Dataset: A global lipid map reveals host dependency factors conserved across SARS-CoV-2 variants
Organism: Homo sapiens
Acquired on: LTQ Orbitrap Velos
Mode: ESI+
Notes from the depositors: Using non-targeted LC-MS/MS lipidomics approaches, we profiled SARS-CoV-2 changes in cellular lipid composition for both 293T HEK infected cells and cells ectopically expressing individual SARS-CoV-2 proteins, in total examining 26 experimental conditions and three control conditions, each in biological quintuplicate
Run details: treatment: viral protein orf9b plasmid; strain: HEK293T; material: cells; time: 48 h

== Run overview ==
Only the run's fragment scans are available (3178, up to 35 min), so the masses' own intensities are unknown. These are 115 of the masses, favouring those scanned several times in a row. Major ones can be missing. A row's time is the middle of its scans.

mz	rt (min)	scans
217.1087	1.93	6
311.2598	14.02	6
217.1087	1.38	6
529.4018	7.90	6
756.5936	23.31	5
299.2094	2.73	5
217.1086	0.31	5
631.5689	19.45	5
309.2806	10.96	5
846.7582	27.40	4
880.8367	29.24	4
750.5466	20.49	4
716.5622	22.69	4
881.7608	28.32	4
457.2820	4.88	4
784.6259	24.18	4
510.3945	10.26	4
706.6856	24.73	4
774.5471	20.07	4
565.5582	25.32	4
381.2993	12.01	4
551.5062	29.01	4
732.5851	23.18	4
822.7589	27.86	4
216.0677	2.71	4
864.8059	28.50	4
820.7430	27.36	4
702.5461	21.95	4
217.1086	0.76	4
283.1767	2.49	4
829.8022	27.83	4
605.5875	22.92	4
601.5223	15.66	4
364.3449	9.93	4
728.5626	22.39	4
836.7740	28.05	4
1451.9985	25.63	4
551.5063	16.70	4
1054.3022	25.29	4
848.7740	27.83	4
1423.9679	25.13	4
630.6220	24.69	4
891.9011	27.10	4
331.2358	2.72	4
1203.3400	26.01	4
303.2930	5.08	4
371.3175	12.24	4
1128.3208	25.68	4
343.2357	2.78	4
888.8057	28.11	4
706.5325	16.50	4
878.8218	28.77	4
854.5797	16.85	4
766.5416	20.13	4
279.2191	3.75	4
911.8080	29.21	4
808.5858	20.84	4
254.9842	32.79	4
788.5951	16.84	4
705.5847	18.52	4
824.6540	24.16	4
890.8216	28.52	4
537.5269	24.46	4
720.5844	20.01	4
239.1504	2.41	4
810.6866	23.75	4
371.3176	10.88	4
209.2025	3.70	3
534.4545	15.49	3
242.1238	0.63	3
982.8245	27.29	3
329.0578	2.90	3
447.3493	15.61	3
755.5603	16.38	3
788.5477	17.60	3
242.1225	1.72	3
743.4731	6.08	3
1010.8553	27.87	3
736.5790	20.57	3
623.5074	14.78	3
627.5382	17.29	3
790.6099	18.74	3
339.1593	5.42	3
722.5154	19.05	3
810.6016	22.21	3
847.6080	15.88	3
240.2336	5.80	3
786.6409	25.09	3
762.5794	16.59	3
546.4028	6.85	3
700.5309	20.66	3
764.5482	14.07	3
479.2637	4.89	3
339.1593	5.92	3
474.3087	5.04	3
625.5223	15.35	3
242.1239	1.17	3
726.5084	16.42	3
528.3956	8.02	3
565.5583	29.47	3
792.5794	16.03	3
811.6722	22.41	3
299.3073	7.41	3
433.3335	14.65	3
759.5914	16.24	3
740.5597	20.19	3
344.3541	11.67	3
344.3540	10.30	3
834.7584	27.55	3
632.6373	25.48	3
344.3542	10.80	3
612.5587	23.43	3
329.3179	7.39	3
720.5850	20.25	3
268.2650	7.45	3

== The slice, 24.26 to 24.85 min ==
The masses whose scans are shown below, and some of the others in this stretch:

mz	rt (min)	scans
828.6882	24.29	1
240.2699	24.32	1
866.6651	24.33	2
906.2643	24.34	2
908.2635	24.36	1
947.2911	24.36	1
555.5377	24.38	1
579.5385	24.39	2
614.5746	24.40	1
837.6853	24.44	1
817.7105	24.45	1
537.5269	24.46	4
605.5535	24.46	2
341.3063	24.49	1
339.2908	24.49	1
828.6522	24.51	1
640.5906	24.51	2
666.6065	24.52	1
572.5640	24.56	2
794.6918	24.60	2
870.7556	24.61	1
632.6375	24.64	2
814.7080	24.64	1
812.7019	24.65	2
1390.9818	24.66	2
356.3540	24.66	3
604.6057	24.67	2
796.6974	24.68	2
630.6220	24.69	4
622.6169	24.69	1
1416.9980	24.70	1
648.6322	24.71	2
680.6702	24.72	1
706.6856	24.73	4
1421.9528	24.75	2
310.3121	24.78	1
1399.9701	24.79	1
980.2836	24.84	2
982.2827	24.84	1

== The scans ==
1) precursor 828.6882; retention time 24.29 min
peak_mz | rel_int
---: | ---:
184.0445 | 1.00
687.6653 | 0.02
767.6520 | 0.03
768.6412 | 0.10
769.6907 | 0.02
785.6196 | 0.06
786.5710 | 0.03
Tentative composition C48H95NO7P+. This scan alone may not settle the call.

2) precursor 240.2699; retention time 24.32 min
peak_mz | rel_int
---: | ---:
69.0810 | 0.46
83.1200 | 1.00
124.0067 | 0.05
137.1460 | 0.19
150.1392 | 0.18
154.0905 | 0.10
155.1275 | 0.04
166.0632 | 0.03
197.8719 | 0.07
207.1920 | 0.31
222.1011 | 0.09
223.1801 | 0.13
Tentative composition C16H34N+. This scan alone may not settle the call. Much of the strong signal is not assigned to this ion.

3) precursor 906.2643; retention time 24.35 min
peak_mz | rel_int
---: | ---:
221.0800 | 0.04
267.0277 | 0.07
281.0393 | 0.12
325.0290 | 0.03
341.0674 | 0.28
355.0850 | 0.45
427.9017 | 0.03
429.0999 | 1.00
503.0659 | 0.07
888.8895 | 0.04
Reads as siloxane background ion. This scan alone may not settle the call.

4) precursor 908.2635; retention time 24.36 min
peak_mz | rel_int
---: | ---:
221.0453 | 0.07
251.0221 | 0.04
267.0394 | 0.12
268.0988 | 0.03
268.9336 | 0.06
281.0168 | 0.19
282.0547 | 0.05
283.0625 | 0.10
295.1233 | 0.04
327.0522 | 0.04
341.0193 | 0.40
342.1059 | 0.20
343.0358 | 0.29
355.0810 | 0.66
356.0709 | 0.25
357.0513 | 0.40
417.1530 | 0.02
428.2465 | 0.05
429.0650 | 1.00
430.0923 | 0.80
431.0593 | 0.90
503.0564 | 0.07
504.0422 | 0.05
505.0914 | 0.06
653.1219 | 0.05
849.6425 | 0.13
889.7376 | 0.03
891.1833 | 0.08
Reads as siloxane background ion. This scan alone may not settle the call.

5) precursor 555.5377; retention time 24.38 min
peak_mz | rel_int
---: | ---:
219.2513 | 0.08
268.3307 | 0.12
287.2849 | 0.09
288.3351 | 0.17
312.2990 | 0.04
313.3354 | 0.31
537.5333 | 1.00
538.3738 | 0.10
Tentative composition C35H71O4+. Another ion of the same compound would help confirm this.

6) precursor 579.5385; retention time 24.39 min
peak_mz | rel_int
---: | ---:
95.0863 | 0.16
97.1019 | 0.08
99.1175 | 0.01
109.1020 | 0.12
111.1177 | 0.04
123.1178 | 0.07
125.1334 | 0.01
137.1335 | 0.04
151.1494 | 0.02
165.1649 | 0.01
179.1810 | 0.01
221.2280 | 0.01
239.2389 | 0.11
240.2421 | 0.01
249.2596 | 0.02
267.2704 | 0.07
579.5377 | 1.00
Tentative composition C37H71O4+.
Fragment ions:
  579.5377 = C37H71O4+ precursor
  267.2704 = C18H35O+
  249.2596 = C18H33+
  239.2389 = C16H31O+
  221.2280 = C16H29+
  165.1649 = C12H21+
  151.1494 = C11H19+
  137.1335 = C10H17+
  125.1334 = C9H17+
  123.1178 = C9H15+
  111.1177 = C8H15+
  109.1020 = C8H13+
  97.1019 = C7H13+
  95.0863 = C7H11+

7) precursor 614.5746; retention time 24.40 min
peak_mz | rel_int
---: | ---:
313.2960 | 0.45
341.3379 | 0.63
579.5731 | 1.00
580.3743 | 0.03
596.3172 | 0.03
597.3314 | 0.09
Tentative composition C37H76NO5+. This scan alone may not settle the call. Much of the strong signal is not assigned to this ion.

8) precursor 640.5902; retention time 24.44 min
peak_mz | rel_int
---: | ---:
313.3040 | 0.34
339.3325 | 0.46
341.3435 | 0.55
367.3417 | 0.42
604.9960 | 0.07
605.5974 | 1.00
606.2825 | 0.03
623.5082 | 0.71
Tentative composition C39H78NO5+. This scan alone may not settle the call. Much of the strong signal is not assigned to this ion.

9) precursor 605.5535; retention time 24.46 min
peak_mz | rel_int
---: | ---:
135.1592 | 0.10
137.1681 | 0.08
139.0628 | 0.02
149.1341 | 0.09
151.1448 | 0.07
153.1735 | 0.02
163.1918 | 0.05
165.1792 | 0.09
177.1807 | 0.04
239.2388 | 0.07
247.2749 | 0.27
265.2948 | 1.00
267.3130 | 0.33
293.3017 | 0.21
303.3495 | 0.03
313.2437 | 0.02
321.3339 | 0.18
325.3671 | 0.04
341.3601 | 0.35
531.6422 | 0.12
Tentative composition C39H73O4+. Much of the strong signal is not assigned to this ion.

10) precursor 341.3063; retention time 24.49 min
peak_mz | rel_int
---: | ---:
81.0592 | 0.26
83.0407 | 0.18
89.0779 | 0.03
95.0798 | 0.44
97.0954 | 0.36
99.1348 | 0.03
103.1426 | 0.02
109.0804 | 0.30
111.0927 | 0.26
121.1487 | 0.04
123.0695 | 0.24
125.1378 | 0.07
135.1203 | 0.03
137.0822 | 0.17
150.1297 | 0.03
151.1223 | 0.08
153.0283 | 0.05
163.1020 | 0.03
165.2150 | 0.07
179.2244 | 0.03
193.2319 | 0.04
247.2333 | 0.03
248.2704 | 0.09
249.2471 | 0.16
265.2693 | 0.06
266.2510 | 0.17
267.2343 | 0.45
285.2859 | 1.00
Tentative composition C21H41O3+. This scan alone may not settle the call. Much of the strong signal is not assigned to this ion.

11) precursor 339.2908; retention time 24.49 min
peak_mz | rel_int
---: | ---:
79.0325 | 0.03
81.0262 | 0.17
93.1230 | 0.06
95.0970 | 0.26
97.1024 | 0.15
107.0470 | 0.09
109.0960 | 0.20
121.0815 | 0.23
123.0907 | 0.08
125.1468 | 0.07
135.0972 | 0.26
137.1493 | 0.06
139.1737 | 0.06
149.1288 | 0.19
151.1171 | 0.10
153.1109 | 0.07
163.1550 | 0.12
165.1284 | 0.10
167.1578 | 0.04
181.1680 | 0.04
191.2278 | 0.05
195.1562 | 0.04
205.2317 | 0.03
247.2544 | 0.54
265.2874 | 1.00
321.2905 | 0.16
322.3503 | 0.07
Tentative composition C21H39O3+. This scan alone may not settle the call. Much of the strong signal is not assigned to this ion.

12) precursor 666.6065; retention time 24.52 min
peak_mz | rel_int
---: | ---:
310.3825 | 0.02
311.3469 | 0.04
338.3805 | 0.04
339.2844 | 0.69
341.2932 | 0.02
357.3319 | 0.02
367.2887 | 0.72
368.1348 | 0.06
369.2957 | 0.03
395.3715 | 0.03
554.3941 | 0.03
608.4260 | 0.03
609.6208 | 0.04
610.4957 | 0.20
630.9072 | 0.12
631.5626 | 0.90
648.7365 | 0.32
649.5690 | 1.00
Tentative composition C41H80NO5+. Much of the strong signal is not assigned to this ion.

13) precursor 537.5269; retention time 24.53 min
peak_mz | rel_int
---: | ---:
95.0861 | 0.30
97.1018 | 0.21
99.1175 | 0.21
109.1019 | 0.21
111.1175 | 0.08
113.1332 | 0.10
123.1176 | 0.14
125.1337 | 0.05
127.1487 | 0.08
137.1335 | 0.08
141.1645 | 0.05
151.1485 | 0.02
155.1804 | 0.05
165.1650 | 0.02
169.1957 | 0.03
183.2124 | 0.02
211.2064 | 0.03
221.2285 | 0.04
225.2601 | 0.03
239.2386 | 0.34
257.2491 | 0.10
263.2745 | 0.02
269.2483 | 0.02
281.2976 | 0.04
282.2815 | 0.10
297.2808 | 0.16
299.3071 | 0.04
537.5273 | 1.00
Candidate ion formulas, none certain: C35H69O3+, score 0.84. If right, neutral C35H68O3, [M+H]+. Assuming C35H69O3+: fragment formulas: 297.2808 C19H37O2+, 269.2483 C17H33O2+, 263.2745 C19H35+, 257.2491 C16H33O2+, 239.2386 C16H31O+, 221.2285 C16H29+, 211.2064 C14H27O+, 183.2124 C13H27+, 169.1957 C12H25+, 165.1650 C12H21+, 155.1804 C11H23+, 151.1485 C11H19+, 141.1645 C10H21+, 137.1335 C10H17+, 127.1487 C9H19+, 125.1337 C9H17+, 123.1176 C9H15+, 113.1332 C8H17+, 111.1175 C8H15+, 109.1019 C8H13+, 99.1175 C7H15+, 97.1018 C7H13+, 95.0861 C7H11+.

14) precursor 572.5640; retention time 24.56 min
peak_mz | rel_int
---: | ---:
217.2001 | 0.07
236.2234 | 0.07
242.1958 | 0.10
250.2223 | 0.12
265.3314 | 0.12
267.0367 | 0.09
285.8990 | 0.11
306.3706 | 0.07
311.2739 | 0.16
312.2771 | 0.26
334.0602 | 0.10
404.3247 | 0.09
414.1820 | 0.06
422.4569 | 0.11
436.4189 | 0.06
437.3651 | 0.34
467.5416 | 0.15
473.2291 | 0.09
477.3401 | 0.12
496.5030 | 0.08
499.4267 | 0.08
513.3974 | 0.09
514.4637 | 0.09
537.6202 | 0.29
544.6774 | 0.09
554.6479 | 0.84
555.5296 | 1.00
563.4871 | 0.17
Tentative composition C35H74NO4+. This scan alone may not settle the call.

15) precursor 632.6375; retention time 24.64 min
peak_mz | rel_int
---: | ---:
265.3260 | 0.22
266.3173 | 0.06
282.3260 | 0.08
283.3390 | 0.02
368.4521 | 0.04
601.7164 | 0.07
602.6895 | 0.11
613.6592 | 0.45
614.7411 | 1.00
Ion formula C42H82NO2+; adduct and structure open. This scan alone may not settle the call. Much of the strong signal is not assigned to this ion.

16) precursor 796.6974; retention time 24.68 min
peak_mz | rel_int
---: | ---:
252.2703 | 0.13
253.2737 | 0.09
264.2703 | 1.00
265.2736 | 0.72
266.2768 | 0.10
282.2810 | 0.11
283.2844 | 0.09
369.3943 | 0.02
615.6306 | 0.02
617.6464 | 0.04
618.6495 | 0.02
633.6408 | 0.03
Probably HexCer 42:1;O2, C48H93NO8, as [M+H-H2O]+. The selected precursor is its M+2 isotope peak.

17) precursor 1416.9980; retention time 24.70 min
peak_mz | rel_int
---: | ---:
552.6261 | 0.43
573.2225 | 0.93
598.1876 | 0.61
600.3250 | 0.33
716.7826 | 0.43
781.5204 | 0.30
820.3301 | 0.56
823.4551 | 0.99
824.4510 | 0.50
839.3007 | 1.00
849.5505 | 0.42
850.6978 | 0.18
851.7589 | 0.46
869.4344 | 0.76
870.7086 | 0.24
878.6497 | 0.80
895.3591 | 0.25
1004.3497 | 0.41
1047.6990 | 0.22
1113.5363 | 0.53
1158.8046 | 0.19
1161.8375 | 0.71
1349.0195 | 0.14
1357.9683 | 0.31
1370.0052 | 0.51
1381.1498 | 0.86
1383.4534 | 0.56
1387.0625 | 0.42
Tentative composition C77H144NO17P2+.

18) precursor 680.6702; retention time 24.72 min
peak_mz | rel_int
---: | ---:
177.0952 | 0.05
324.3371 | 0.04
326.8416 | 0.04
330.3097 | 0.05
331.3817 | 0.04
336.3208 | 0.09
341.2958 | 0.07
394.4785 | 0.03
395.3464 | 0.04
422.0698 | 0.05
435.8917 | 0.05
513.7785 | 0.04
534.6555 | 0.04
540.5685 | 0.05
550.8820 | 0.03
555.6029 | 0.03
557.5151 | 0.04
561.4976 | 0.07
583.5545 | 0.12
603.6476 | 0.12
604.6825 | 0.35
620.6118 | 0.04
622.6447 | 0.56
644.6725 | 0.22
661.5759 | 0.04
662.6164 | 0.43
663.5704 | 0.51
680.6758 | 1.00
Reads as inorganic or metal-containing ion.

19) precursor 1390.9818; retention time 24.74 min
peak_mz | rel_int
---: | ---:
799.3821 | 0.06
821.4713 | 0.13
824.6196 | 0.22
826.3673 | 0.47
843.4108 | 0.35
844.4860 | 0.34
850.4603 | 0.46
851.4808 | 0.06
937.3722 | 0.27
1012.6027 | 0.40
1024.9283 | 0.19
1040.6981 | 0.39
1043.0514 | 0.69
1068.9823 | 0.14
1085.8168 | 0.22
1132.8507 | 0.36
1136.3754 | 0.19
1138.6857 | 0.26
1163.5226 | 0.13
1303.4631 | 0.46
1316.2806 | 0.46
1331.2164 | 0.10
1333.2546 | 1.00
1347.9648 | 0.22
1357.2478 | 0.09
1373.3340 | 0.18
Tentative composition C75H142NO17P2+. This scan alone may not settle the call.

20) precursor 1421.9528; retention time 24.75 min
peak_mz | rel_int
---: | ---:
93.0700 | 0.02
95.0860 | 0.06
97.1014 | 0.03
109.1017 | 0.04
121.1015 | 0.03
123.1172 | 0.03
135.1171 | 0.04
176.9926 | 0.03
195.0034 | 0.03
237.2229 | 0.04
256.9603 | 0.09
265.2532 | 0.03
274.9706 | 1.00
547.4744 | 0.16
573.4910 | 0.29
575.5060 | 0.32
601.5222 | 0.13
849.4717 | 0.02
Tentatively the lipid CL 68:5 (C77H140O17P2, [M+Na]+). Another ion of the same compound would help confirm this.
Fragment ions:
  274.9706 = C3H10NaO9P2+
  256.9603 = C3H8NaO8P2+
  237.2229 = C16H29O+
  135.1171 = C10H15+
  95.0860 = C7H11+

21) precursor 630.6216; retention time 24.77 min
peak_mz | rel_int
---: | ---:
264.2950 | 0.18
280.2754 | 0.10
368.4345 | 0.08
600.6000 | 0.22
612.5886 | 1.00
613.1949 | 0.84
Tentative composition C42H80NO2+. This scan alone may not settle the call. Much of the strong signal is not assigned to this ion.

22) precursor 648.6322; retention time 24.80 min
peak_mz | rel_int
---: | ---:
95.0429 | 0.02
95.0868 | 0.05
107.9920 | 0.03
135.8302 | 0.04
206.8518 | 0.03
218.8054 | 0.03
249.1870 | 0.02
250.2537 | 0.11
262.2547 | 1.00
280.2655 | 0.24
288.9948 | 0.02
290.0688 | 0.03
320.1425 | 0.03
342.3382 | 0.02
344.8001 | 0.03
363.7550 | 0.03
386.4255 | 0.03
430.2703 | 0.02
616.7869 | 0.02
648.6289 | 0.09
Tentatively the lipid Cer 42:2;O2 (C42H81NO3, [M+H]+).
Fragment ions:
  648.6289 = C42H82NO3+ precursor
  280.2655 = C18H34NO+
  262.2547 = C18H32N+
  250.2537 = C17H32N+
  95.0868 = C7H11+

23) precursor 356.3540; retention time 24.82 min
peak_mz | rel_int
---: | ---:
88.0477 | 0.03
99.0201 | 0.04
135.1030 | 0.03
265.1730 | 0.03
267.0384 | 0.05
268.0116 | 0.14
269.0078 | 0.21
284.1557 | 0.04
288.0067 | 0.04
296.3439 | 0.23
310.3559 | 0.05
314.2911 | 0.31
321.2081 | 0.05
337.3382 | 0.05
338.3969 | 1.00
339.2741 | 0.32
Ion formula C22H46NO2+; adduct and structure open. Much of the strong signal is not assigned to this ion.

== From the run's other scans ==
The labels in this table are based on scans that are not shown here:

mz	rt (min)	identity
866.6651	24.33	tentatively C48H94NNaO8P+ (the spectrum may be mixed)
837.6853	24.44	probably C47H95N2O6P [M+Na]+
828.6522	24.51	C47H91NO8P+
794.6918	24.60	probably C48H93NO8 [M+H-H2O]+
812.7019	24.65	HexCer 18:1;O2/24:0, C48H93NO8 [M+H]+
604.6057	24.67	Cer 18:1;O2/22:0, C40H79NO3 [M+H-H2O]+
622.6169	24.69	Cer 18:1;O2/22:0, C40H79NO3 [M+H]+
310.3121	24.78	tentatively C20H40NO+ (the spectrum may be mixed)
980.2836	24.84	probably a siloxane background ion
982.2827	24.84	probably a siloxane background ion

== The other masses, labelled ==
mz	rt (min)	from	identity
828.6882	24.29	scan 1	tentatively C48H95NO7P+
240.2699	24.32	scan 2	tentatively C16H34N+ (the spectrum may be mixed)
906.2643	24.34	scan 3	probably a siloxane background ion
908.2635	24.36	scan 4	probably a siloxane background ion
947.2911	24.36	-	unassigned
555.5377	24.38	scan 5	tentatively C35H71O4+
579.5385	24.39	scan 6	tentatively C37H71O4+
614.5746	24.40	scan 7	tentatively C37H76NO5+ (the spectrum may be mixed)
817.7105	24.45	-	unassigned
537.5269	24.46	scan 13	unassigned
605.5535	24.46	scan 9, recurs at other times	tentatively C39H73O4+ (the spectrum may be mixed) (perhaps background, or a peak's tail)
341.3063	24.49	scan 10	tentatively C21H41O3+ (the spectrum may be mixed)
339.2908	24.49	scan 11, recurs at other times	tentatively C21H39O3+ (the spectrum may be mixed) (perhaps background, or a peak's tail)
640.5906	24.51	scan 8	tentatively C39H78NO5+ (the spectrum may be mixed)
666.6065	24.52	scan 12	tentatively C41H80NO5+ (the spectrum may be mixed)
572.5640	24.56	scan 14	tentatively C35H74NO4+
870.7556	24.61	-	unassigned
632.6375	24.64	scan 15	probably C42H82NO2+ (the spectrum may be mixed)
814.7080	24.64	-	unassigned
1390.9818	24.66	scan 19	tentatively C75H142NO17P2+
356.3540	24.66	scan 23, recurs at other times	probably C22H46NO2+ (the spectrum may be mixed) (perhaps background, or a peak's tail)
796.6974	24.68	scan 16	perhaps an isotope peak of C48H92NO7+
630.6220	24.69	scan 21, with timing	probably [M+H-H2O]+ of the molecule that gives 648.6322 (tentatively Cer 42:2;O2)
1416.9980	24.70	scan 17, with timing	probably [M+NH4]+ of the molecule that gives 1421.9528 (tentatively CL 68:5)
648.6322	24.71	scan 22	tentatively Cer 42:2;O2, C42H81NO3 [M+H]+
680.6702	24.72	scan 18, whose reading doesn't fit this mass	unassigned
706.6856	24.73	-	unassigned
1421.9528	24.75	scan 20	tentatively CL 68:5, C77H140O17P2 [M+Na]+
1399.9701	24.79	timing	probably [M+H]+ of the molecule that gives 1421.9528 (tentatively CL 68:5)

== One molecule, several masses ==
- At 24.71 min, 2 masses probably come from one molecule, tentatively Cer 42:2;O2 (C42H81NO3): 648.6322 [M+H]+ and 630.6220 [M+H-H2O]+.
- At 24.75 min, 3 masses probably come from one molecule, tentatively CL 68:5 (C77H140O17P2): 1421.9528 [M+Na]+, 1399.9701 [M+H]+ and 1416.9980 [M+NH4]+.